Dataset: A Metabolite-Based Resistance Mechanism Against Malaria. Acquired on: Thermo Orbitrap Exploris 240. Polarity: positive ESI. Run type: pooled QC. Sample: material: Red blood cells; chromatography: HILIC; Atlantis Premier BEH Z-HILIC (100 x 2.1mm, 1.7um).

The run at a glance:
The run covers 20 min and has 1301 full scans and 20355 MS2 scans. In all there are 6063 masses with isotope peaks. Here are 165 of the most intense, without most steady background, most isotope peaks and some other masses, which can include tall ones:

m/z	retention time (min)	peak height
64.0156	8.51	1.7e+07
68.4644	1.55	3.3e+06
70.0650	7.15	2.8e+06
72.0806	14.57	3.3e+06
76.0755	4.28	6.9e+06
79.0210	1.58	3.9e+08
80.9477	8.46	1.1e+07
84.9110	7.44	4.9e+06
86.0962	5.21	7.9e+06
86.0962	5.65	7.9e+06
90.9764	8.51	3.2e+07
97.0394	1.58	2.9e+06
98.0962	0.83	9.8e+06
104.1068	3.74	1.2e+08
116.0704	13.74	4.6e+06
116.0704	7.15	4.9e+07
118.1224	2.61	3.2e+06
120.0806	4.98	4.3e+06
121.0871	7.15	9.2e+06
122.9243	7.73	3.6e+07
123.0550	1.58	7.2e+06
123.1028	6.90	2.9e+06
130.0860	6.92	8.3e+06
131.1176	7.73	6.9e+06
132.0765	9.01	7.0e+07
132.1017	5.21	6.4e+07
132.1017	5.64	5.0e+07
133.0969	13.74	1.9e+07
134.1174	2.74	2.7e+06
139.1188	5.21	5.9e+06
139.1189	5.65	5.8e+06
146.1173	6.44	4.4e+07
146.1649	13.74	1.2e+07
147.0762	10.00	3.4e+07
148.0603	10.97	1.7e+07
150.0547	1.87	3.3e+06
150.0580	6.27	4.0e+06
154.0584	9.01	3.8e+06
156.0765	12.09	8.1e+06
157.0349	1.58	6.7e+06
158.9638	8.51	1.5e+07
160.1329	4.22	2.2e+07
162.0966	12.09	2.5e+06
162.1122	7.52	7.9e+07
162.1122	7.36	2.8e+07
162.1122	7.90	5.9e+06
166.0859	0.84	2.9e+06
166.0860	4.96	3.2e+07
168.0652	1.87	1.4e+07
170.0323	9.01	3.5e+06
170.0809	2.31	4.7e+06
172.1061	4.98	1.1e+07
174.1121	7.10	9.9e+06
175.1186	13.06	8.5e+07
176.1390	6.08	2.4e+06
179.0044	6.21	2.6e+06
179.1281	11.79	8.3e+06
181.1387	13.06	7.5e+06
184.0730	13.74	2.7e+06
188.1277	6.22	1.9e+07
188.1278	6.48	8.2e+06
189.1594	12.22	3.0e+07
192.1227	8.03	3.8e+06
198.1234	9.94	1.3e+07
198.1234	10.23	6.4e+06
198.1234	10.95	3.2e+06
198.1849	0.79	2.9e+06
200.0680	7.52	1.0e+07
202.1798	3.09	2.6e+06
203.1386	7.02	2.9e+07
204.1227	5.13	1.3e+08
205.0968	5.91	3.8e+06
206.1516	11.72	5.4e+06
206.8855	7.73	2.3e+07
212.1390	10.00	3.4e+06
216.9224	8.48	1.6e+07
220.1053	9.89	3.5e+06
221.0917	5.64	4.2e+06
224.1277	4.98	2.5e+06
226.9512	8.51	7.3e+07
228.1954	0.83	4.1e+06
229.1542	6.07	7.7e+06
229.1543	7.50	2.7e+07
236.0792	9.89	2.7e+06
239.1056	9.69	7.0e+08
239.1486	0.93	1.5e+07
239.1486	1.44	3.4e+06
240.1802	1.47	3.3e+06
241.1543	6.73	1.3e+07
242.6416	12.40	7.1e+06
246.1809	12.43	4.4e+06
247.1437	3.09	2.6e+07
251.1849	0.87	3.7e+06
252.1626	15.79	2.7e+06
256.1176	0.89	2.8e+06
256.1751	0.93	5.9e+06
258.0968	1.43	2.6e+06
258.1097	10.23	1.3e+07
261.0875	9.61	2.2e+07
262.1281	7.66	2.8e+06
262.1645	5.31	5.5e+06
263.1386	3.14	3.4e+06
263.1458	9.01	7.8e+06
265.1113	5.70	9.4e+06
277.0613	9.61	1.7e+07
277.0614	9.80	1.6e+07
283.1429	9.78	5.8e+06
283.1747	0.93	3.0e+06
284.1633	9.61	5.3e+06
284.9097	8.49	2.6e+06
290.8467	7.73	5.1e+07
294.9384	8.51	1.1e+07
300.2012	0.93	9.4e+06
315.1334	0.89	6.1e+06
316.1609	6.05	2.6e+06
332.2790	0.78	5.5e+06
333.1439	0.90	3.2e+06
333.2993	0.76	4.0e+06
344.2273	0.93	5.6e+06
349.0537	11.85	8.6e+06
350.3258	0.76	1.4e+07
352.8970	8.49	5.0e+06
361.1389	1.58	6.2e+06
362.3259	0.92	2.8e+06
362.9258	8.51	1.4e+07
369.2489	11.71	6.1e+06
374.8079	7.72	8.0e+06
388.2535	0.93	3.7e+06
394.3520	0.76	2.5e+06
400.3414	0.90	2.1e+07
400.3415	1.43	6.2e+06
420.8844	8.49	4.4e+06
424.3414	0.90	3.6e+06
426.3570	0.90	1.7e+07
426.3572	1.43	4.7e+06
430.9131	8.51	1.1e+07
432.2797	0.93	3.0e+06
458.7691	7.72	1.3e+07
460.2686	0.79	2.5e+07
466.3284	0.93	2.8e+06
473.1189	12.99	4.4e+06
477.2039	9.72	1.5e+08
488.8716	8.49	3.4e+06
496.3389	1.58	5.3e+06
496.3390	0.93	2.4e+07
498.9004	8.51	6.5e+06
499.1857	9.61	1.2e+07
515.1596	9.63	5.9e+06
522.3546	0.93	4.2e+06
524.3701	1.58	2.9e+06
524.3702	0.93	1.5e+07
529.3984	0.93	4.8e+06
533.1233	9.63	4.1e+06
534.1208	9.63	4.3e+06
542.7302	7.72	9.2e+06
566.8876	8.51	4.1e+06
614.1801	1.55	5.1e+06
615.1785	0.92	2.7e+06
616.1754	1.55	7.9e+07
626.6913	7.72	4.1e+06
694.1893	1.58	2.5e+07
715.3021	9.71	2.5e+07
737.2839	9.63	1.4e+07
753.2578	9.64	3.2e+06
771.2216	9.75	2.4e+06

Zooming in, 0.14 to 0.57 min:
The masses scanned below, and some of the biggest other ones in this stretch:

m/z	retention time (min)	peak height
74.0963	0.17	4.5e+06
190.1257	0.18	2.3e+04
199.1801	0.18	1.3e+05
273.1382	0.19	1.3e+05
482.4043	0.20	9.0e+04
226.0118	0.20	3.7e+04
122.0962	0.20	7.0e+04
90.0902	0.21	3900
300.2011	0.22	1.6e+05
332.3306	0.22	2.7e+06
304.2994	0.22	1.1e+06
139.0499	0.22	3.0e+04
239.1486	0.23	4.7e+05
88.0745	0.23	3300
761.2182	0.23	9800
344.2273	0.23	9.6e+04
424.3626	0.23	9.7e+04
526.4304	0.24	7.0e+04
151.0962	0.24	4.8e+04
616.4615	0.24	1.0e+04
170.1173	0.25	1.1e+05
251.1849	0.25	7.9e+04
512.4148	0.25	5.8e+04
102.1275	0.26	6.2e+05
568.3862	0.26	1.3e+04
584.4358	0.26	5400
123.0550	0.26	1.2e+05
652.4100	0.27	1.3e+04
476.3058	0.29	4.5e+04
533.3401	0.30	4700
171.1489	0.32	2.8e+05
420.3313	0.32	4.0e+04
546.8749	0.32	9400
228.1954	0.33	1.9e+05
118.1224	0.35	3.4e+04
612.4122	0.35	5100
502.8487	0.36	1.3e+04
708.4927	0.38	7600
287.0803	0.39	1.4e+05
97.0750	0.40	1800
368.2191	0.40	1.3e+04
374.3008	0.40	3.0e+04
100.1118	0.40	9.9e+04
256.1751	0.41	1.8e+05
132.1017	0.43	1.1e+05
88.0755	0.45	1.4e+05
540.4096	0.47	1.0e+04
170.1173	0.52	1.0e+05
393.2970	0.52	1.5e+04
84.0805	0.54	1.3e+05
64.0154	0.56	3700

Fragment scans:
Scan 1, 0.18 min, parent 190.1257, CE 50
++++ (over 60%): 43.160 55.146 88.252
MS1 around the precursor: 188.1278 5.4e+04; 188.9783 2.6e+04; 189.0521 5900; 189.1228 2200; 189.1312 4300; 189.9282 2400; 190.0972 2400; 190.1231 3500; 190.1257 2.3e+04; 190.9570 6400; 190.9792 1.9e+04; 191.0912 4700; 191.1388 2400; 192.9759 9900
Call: Ion formula probably C9H20NOS+. This scan alone may not settle the call. Some main peaks are unassigned, so the spectrum may be mixed.

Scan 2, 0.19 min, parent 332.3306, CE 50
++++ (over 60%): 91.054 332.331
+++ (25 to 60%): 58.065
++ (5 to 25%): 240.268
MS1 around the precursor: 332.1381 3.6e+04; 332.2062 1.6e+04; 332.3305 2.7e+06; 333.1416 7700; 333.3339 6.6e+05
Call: Benzyl-dimethyl-tetradecylammonium, CCCCCCCCCCCCCC[N+](C)(C)Cc1ccccc1 or a close isomer (C23H42N, [M]+). Confidence 0.97. Class: Benzene and substituted derivatives.
Peak assignments:
  58.065 C3H8N+
  91.054 C7H7+
  240.268 C16H34N+ (loss of C7H8)
  332.331 C23H42N+ precursor

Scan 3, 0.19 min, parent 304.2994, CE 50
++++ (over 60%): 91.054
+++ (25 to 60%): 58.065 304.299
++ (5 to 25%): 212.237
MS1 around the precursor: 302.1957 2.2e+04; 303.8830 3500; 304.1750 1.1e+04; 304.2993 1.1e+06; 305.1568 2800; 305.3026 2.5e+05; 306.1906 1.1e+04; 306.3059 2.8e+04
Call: The ion is C21H38N+. Confidence 1.00. Class: Benzene and substituted derivatives.
Peak assignments:
  58.065 C3H8N+
  91.054 C7H7+
  212.237 C14H30N+ (loss of C7H8)
  304.299 C21H38N+ precursor

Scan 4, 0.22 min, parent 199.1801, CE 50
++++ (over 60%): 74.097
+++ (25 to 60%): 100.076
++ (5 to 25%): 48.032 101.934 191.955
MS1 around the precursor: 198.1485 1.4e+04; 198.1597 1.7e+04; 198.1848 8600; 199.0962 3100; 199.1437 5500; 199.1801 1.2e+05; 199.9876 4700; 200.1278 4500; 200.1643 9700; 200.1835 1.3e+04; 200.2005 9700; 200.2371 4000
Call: The ion is C11H23N2O+. Confidence 0.93. Class: Organic carbonic acids and derivatives.
Peak assignments:
  74.097 C4H12N+ (loss of C7H11NO)
  100.076 C5H10NO+ (loss of C6H13N)
Chance of each structure for C11H22N2O [M+H]+:
  37% 3-cyclohexyl-1,1-diethylurea, CCN(CC)C(=O)NC1CCCCC1
  63% none of these

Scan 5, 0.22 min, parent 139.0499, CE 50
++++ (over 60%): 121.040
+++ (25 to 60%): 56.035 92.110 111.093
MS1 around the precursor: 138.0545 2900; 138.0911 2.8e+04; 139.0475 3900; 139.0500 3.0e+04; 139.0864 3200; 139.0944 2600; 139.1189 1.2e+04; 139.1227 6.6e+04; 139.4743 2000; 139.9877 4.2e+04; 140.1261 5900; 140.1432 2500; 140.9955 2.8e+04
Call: Ion C6H7N2O2+, likely [M+H]+ of C6H6N2O2; structure open. The spectrum may be mixed.

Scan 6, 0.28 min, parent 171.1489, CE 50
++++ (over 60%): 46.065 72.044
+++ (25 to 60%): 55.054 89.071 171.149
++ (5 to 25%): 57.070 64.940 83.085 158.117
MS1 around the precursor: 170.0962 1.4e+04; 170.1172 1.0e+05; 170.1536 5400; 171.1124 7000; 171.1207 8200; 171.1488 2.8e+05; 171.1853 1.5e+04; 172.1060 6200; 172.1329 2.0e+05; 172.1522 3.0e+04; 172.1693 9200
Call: Best structure, with high confidence: 3-Cyclohexyl-1,1-dimethylurea, CN(C)C(=O)NC1CCCCC1 (C9H18N2O, [M+H]+). Confidence 0.91. Class: Organic carbonic acids and derivatives.
Peak assignments:
  46.065 C2H8N+ (loss of C7H11NO)
  55.054 C4H7+ (loss of C5H12N2O)
  57.070 C4H9+ (loss of C5H10N2O)
  72.044 C3H6NO+ (loss of C6H13N)
  83.085 C6H11+ (loss of C3H8N2O)
  89.071 C3H9N2O+ (loss of C6H10)
  171.149 C9H19N2O+ precursor
Chance of each structure for C9H18N2O [M+H]+:
  91% 3-Cyclohexyl-1,1-dimethylurea, CN(C)C(=O)NC1CCCCC1
  9% none of these

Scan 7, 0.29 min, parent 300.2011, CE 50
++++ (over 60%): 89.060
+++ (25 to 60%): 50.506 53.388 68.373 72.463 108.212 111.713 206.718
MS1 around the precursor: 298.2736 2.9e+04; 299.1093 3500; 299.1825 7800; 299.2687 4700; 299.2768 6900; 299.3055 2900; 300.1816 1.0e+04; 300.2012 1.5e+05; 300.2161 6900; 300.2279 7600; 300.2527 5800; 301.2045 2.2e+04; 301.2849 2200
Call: The ion is C12H30NO7+. This scan alone may not settle the call. Some main peaks are unassigned, so the spectrum may be mixed.

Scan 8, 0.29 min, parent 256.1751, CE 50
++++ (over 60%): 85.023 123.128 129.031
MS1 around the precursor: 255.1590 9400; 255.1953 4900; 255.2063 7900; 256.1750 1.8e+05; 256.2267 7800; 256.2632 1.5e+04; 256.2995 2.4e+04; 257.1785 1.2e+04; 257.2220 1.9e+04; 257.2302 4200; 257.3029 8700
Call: The ion is C10H26NO6+. This ion alone may not settle the call. Some main peaks are unassigned, so the spectrum may be mixed.

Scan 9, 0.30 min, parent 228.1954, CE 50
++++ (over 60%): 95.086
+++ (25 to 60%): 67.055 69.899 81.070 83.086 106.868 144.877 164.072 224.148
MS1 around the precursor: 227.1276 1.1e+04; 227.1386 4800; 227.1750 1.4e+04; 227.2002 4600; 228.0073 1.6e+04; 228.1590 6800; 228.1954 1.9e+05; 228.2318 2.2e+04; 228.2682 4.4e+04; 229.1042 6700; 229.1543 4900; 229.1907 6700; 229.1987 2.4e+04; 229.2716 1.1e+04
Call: The ion is C13H26NO2+. Confidence 0.97.
Peak assignments:
  67.055 C5H7+ (loss of C8H19NO2)
  81.070 C6H9+ (loss of C7H17NO2)
  83.086 C6H11+ (loss of C7H15NO2)
  95.086 C7H11+ (loss of C6H15NO2)

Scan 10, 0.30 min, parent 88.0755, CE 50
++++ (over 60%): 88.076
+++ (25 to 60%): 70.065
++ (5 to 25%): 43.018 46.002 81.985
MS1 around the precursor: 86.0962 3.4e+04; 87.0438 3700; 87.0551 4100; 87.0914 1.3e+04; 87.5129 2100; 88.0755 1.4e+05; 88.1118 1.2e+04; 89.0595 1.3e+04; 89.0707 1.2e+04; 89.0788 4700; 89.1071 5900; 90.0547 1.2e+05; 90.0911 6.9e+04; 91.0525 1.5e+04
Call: Ion C4H10NO+, likely [M+H]+ of C4H9NO; structure open. Confidence 0.85.
Peak assignments:
  43.018 C2H3O+ (loss of C2H7N)
  70.065 C4H8N+ (loss of H2O)
  88.076 C4H10NO+ precursor
Chance of each structure for C4H9NO [M+H]+:
  12% 3-aminobut-3-en-2-ol, C=C(N)C(C)O
  5% 2-(1-Aziridinyl)ethanol, OCCN1CC1
  5% (1-methylaziridin-2-yl)methanol, CN1CC1CO
  78% none of these

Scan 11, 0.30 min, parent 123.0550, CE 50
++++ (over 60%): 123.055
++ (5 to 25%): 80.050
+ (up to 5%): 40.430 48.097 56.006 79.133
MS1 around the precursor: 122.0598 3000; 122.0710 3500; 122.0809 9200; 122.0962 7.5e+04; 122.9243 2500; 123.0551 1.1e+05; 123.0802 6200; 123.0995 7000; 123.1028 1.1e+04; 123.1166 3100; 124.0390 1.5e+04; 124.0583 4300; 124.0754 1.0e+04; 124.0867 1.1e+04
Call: The ion is C6H7N2O+. This scan alone may not settle the call.

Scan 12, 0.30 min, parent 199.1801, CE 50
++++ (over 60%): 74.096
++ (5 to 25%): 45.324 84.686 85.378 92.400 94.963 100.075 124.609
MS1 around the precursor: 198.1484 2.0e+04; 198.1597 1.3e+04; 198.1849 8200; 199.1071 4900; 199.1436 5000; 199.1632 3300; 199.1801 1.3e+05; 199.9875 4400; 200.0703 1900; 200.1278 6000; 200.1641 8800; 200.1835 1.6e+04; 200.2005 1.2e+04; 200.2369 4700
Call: Ion C11H23N2O+, likely [M+H]+ of C11H22N2O; structure open. Confidence 0.85. Class: Organic carbonic acids and derivatives.
Peak assignments:
  74.096 C4H12N+ (loss of C7H11NO)
  100.075 C5H10NO+ (loss of C6H13N)
Chance of each structure for C11H22N2O [M+H]+:
  37% 3-cyclohexyl-1,1-diethylurea, CCN(CC)C(=O)NC1CCCCC1
  63% none of these

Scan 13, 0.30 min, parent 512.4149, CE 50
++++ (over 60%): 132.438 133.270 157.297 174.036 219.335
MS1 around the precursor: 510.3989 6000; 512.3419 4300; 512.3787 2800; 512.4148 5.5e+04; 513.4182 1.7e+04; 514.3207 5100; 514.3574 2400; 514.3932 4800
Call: Ion formula probably C26H58NO8+. This scan alone may not settle the call. Some main peaks are unassigned, so the spectrum may be mixed.

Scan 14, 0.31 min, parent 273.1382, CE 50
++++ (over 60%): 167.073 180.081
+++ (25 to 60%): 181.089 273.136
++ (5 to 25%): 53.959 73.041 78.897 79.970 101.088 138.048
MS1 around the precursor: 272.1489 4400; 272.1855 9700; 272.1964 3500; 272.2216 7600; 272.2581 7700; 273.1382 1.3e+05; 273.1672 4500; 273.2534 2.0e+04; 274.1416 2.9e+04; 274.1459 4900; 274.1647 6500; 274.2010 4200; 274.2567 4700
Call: The ion is C19H17N2+. This scan alone may not settle the call. Confidence 0.94.
Peak assignments:
  167.073 C12H9N+•
  180.081 C13H10N+ (loss of C6H7N)
  181.089 C13H11N+•
  273.136 C19H17N2+ precursor
Chance of each structure for C19H16N2 [M+H]+:
  22% 9-(2-pyridin-2-ylethyl)carbazole, c1ccc(CCn2c3ccccc3c3ccccc32)nc1
  4% N,N'-diphenylbenzenecarboximidamide, c1ccc(N=C(Nc2ccccc2)c2ccccc2)cc1
  74% none of these

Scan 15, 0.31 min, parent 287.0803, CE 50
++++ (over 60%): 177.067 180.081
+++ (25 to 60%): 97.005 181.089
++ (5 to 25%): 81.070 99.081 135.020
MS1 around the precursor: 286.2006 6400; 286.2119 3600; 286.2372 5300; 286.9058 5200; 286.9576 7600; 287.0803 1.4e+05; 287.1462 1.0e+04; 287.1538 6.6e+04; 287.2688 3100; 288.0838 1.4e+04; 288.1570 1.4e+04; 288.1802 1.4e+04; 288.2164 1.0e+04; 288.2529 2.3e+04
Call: Ion formula probably C9H21O6P2+. Confidence 0.70.
Peak assignments:
  81.070 C6H9+
  97.005 CH6O3P+ (loss of C8H15O3P)
  99.081 C6H11O+ (loss of C3H10O5P2)
  135.020 C4H8O3P+ (loss of C5H13O3P)
  177.067 C7H14O3P+ (loss of C2H7O3P)
Chance of each structure for C9H20O6P2 [M+H]+:
  38% CCC1(COP(C)(=O)OC)COP(C)(=O)OC1
  62% none of these

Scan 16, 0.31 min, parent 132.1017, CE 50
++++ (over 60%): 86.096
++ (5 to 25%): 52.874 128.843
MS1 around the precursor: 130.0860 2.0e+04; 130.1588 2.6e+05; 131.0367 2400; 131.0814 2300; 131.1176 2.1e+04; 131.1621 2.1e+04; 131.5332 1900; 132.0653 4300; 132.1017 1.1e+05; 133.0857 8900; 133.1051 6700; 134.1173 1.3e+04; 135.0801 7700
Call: Ion C6H14NO2+, likely [M+H]+ of C6H13NO2; structure open. Confidence 0.75.
Peak assignments:
  86.096 C5H12N+ (loss of CH2O2)
Chance of each structure for C6H13NO2 [M+H]+:
  16% Leucine, CC(C)CC(N)C(=O)O
  9% Isoleucine, CCC(C)C(N)C(=O)O
  75% none of these

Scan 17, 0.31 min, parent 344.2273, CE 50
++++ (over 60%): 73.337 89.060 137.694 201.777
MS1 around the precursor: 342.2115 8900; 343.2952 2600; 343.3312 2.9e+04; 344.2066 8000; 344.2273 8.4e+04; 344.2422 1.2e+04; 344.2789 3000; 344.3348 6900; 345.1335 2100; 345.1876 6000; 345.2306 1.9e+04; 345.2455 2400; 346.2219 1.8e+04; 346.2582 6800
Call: Ion formula probably C14H34NO8+. This scan alone may not settle the call. Some main peaks are unassigned, so the spectrum may be mixed.

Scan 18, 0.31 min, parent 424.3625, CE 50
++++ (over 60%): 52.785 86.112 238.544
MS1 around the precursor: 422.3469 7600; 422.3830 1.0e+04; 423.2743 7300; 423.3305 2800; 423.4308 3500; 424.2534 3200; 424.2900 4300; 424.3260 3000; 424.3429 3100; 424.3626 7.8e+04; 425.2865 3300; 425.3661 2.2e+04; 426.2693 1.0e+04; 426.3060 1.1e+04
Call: Ion formula probably C22H50NO6+. This scan alone may not settle the call. Some main peaks are unassigned, so the spectrum may be mixed.

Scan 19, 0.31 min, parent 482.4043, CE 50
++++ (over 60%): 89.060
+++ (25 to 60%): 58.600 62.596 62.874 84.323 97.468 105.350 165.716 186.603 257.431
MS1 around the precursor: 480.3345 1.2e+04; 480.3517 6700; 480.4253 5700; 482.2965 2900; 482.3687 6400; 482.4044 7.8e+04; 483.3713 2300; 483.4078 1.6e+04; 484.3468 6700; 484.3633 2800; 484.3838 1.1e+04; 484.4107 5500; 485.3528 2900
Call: The ion is C25H56NO7+. This scan alone may not settle the call. Some main peaks are unassigned, so the spectrum may be mixed.

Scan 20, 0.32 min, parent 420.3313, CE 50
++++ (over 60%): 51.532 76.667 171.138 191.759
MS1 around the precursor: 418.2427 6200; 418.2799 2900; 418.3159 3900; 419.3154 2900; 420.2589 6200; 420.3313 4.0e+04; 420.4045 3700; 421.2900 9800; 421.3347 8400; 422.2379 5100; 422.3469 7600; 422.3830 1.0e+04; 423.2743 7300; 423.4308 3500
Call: Ion formula probably C22H46NO6+. This scan alone may not settle the call. Some main peaks are unassigned, so the spectrum may be mixed.

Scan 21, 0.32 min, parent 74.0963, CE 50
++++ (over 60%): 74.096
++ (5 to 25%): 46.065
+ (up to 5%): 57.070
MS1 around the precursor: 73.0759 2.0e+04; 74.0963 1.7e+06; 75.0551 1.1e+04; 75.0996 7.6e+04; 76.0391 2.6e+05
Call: The ion is C4H12N+. Confidence 1.00. Class: Organonitrogen compounds. May be an in-source fragment.
Peak assignments:
  46.065 C2H8N+ (loss of C2H4)
  57.070 C4H9+ (loss of NH3)
  74.096 C4H12N+ precursor

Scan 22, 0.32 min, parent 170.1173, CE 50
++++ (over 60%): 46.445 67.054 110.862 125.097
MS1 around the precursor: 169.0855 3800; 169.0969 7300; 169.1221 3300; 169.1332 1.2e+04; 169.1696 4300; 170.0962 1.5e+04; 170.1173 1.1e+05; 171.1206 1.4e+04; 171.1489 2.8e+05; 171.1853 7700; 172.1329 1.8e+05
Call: The ion is C9H16NO2+. Confidence 0.97.
Peak assignments:
  67.054 C5H7+ (loss of C4H9NO2)
  125.097 C8H13O+ (loss of CH3NO)

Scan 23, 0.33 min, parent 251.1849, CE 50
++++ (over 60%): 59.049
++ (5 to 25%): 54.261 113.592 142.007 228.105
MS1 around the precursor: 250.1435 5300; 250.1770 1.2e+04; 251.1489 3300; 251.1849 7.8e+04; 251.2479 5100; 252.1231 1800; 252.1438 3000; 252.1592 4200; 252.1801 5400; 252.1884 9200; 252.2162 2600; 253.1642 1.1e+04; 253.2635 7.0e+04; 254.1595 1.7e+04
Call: The ion is C12H27O5+. Confidence 0.94.
Peak assignments:
  59.049 C3H7O+ (loss of C9H20O4)
Chance of each structure for C12H26O5 [M+H]+:
  37% Tetrapropylene glycol, CC(O)COC(C)COC(C)COC(C)CO
  3% CC(O)COC(C)COCC(C)OCC(C)O
  60% none of these

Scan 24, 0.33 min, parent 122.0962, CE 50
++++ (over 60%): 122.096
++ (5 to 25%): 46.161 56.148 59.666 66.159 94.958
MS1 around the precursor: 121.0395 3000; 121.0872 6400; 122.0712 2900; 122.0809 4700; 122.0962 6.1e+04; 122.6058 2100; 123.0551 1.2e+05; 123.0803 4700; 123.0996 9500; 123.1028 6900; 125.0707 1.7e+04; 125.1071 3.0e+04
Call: Ion formula probably C8H12N+. This ion alone may not settle the call.

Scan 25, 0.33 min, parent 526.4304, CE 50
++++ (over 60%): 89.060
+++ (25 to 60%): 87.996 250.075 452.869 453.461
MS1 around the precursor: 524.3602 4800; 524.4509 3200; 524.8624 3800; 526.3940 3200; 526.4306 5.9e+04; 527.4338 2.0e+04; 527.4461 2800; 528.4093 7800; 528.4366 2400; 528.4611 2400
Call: Ion formula probably C27H60NO8+. This scan alone may not settle the call.

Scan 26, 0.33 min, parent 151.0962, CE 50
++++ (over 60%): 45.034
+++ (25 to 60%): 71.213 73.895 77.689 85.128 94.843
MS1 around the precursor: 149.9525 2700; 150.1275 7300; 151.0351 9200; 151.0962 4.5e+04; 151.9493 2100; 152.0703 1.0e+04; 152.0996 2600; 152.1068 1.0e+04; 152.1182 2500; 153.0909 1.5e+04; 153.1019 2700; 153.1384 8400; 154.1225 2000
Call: The ion is C6H15O4+. This scan alone may not settle the call. Some main peaks are unassigned, so the spectrum may be mixed.

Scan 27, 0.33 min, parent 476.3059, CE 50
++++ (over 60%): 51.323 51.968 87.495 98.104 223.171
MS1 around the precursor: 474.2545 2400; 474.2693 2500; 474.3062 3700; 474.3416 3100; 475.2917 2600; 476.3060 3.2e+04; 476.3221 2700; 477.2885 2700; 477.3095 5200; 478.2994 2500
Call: Ion formula probably C20H46NO11+. This scan alone may not settle the call. Some main peaks are unassigned, so the spectrum may be mixed.

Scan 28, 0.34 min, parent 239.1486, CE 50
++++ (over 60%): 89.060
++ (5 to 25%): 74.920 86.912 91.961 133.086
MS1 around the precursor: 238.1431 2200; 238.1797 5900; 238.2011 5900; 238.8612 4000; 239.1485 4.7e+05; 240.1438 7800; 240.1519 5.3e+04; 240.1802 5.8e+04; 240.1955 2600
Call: Tentatively pentaethylene glycol, OCCOCCOCCOCCOCCO (C10H22O6, [M+H]+). Confidence 0.59.
Peak assignments:
  89.060 C4H9O2+ (loss of C6H14O4)
  133.086 C6H13O3+ (loss of C4H10O3)
Chance of each structure for C10H22O6 [M+H]+:
  59% pentaethylene glycol, OCCOCCOCCOCCOCCO
  41% none of these

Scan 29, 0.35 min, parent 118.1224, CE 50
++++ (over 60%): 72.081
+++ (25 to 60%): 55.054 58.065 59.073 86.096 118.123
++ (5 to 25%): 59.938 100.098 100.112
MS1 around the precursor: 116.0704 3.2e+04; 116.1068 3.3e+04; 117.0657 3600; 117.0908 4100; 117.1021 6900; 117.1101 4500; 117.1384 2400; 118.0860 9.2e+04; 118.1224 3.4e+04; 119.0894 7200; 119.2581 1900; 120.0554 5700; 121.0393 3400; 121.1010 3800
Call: The ion is C6H16NO+. Confidence 1.00. Class: Organonitrogen compounds.
Peak assignments:
  55.054 C4H7+
  58.065 C3H8N+ (loss of C3H8O)
  72.081 C4H10N+ (loss of C2H6O)
  86.096 C5H12N+ (loss of CH4O)
  100.112 C6H14N+ (loss of H2O)
  118.123 C6H16NO+ precursor
Chance of each structure for C6H16NO [M]+:
  10% 2-methylcholine, CC(O)C[N+](C)(C)C
  90% none of these

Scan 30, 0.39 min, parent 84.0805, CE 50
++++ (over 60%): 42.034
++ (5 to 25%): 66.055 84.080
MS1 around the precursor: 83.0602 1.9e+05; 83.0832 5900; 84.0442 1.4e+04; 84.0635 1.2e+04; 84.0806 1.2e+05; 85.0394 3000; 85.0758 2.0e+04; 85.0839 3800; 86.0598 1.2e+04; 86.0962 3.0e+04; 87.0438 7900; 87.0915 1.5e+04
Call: The ion is C5H10N+. May be an in-source fragment. Confidence 0.99.
Peak assignments:
  42.034 C2H4N+ (loss of C3H6)
  84.080 C5H10N+ precursor

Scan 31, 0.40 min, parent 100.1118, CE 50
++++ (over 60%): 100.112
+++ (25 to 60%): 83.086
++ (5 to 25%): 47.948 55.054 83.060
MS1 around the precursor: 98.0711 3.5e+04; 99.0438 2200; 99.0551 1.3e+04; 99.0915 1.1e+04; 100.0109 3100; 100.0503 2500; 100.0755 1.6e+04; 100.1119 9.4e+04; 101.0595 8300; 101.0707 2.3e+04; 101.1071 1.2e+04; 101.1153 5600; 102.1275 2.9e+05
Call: The ion is C6H14N+. Confidence 1.00.
Peak assignments:
  55.054 C4H7+ (loss of C2H7N)
  83.086 C6H11+ (loss of NH3)
  100.112 C6H14N+ precursor

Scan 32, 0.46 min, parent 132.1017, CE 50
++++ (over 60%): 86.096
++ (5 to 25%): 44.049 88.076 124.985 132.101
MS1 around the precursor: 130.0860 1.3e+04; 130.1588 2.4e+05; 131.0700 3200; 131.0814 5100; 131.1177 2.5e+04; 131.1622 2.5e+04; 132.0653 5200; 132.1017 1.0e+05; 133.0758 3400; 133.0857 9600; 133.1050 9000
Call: Ion C6H14NO2+, likely [M+H]+ of C6H13NO2; structure open. Confidence 0.93. Class: Carboxylic acids and derivatives.
Peak assignments:
  44.049 C2H6N+ (loss of C4H8O2)
  86.096 C5H12N+ (loss of CH2O2)
  88.076 C4H10NO+ (loss of C2H4O)
  132.101 C6H14NO2+ precursor
Chance of each structure for C6H13NO2 [M+H]+:
  34% Leucine, CC(C)CC(N)C(=O)O
  66% none of these

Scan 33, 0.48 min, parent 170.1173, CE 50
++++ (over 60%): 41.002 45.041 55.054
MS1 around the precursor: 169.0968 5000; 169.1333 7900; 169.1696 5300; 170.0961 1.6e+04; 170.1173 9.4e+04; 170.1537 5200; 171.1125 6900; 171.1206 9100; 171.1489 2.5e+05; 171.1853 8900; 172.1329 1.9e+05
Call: The ion is C9H16NO2+. Confidence 0.98.
Peak assignments:
  41.002 C2HO+ (loss of C7H15NO)
  55.054 C4H7+ (loss of C5H9NO2)

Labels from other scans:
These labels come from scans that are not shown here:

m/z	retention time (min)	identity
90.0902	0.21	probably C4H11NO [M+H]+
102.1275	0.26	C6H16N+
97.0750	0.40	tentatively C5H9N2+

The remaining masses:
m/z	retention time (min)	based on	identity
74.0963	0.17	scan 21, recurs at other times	C4H12N+ (perhaps background, or a peak's tail)
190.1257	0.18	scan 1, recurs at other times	tentatively C9H20NOS+ (the spectrum may be mixed) (perhaps background, or a peak's tail)
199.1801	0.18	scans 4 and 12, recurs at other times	probably C11H22N2O [M+H]+ (perhaps background, or a peak's tail)
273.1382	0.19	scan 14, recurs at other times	probably C19H17N2+ (perhaps background, or a peak's tail)
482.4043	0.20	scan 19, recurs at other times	probably C25H56NO7+ (the spectrum may be mixed) (perhaps background, or a peak's tail)
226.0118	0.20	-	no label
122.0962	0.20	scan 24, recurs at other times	tentatively C8H12N+ (perhaps background, or a peak's tail)
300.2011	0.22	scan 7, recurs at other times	probably C12H30NO7+ (the spectrum may be mixed) (perhaps background, or a peak's tail)
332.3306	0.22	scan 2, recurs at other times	Benzyl-dimethyl-tetradecylammonium or an isomer, C23H42N [M]+, usually a lab contaminant (perhaps background, or a peak's tail)
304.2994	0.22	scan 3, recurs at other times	C21H38N+ (perhaps background, or a peak's tail)
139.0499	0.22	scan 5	probably C6H6N2O2 [M+H]+ (the spectrum may be mixed)
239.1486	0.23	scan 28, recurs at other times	tentatively pentaethylene glycol, C10H22O6 [M+H]+, usually a lab contaminant (perhaps background, or a peak's tail)
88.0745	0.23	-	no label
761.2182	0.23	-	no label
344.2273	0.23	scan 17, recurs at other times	tentatively C14H34NO8+ (the spectrum may be mixed) (perhaps background, or a peak's tail)
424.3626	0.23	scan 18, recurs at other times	tentatively C22H50NO6+ (the spectrum may be mixed) (perhaps background, or a peak's tail)
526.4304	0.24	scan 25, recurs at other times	tentatively C27H60NO8+ (perhaps background, or a peak's tail)
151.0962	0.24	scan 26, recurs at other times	probably C6H15O4+ (the spectrum may be mixed) (perhaps background, or a peak's tail)
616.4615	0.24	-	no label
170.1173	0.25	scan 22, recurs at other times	C9H16NO2+ (perhaps background, or a peak's tail)
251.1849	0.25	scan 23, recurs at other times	C12H27O5+ (perhaps background, or a peak's tail)
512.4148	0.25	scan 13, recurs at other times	tentatively C26H58NO8+ (the spectrum may be mixed) (perhaps background, or a peak's tail)
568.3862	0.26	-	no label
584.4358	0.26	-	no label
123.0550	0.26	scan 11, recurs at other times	probably C6H7N2O+ (perhaps background, or a peak's tail)
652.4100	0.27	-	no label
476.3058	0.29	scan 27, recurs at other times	tentatively C20H46NO11+ (the spectrum may be mixed) (perhaps background, or a peak's tail)
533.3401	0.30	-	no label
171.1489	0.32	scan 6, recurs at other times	3-Cyclohexyl-1,1-dimethylurea, C9H18N2O [M+H]+ (perhaps background, or a peak's tail)
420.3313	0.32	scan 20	tentatively C22H46NO6+ (the spectrum may be mixed)
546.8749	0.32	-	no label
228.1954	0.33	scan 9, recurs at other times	C13H26NO2+ (perhaps background, or a peak's tail)
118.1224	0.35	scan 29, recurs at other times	C6H16NO+ (perhaps background, or a peak's tail)
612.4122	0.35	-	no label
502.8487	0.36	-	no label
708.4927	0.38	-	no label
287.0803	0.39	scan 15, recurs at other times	tentatively C9H21O6P2+ (perhaps background, or a peak's tail)
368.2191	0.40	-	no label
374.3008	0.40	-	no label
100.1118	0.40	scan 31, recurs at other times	C6H14N+ (perhaps background, or a peak's tail)
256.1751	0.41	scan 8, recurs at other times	probably C10H26NO6+ (the spectrum may be mixed) (perhaps background, or a peak's tail)
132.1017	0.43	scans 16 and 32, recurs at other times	probably C6H13NO2 [M+H]+ (perhaps background, or a peak's tail)
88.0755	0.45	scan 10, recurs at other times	probably C4H9NO [M+H]+ (perhaps background, or a peak's tail)
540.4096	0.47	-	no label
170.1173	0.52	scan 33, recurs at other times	C9H16NO2+ (perhaps background, or a peak's tail)
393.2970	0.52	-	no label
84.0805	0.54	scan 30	C5H10N+
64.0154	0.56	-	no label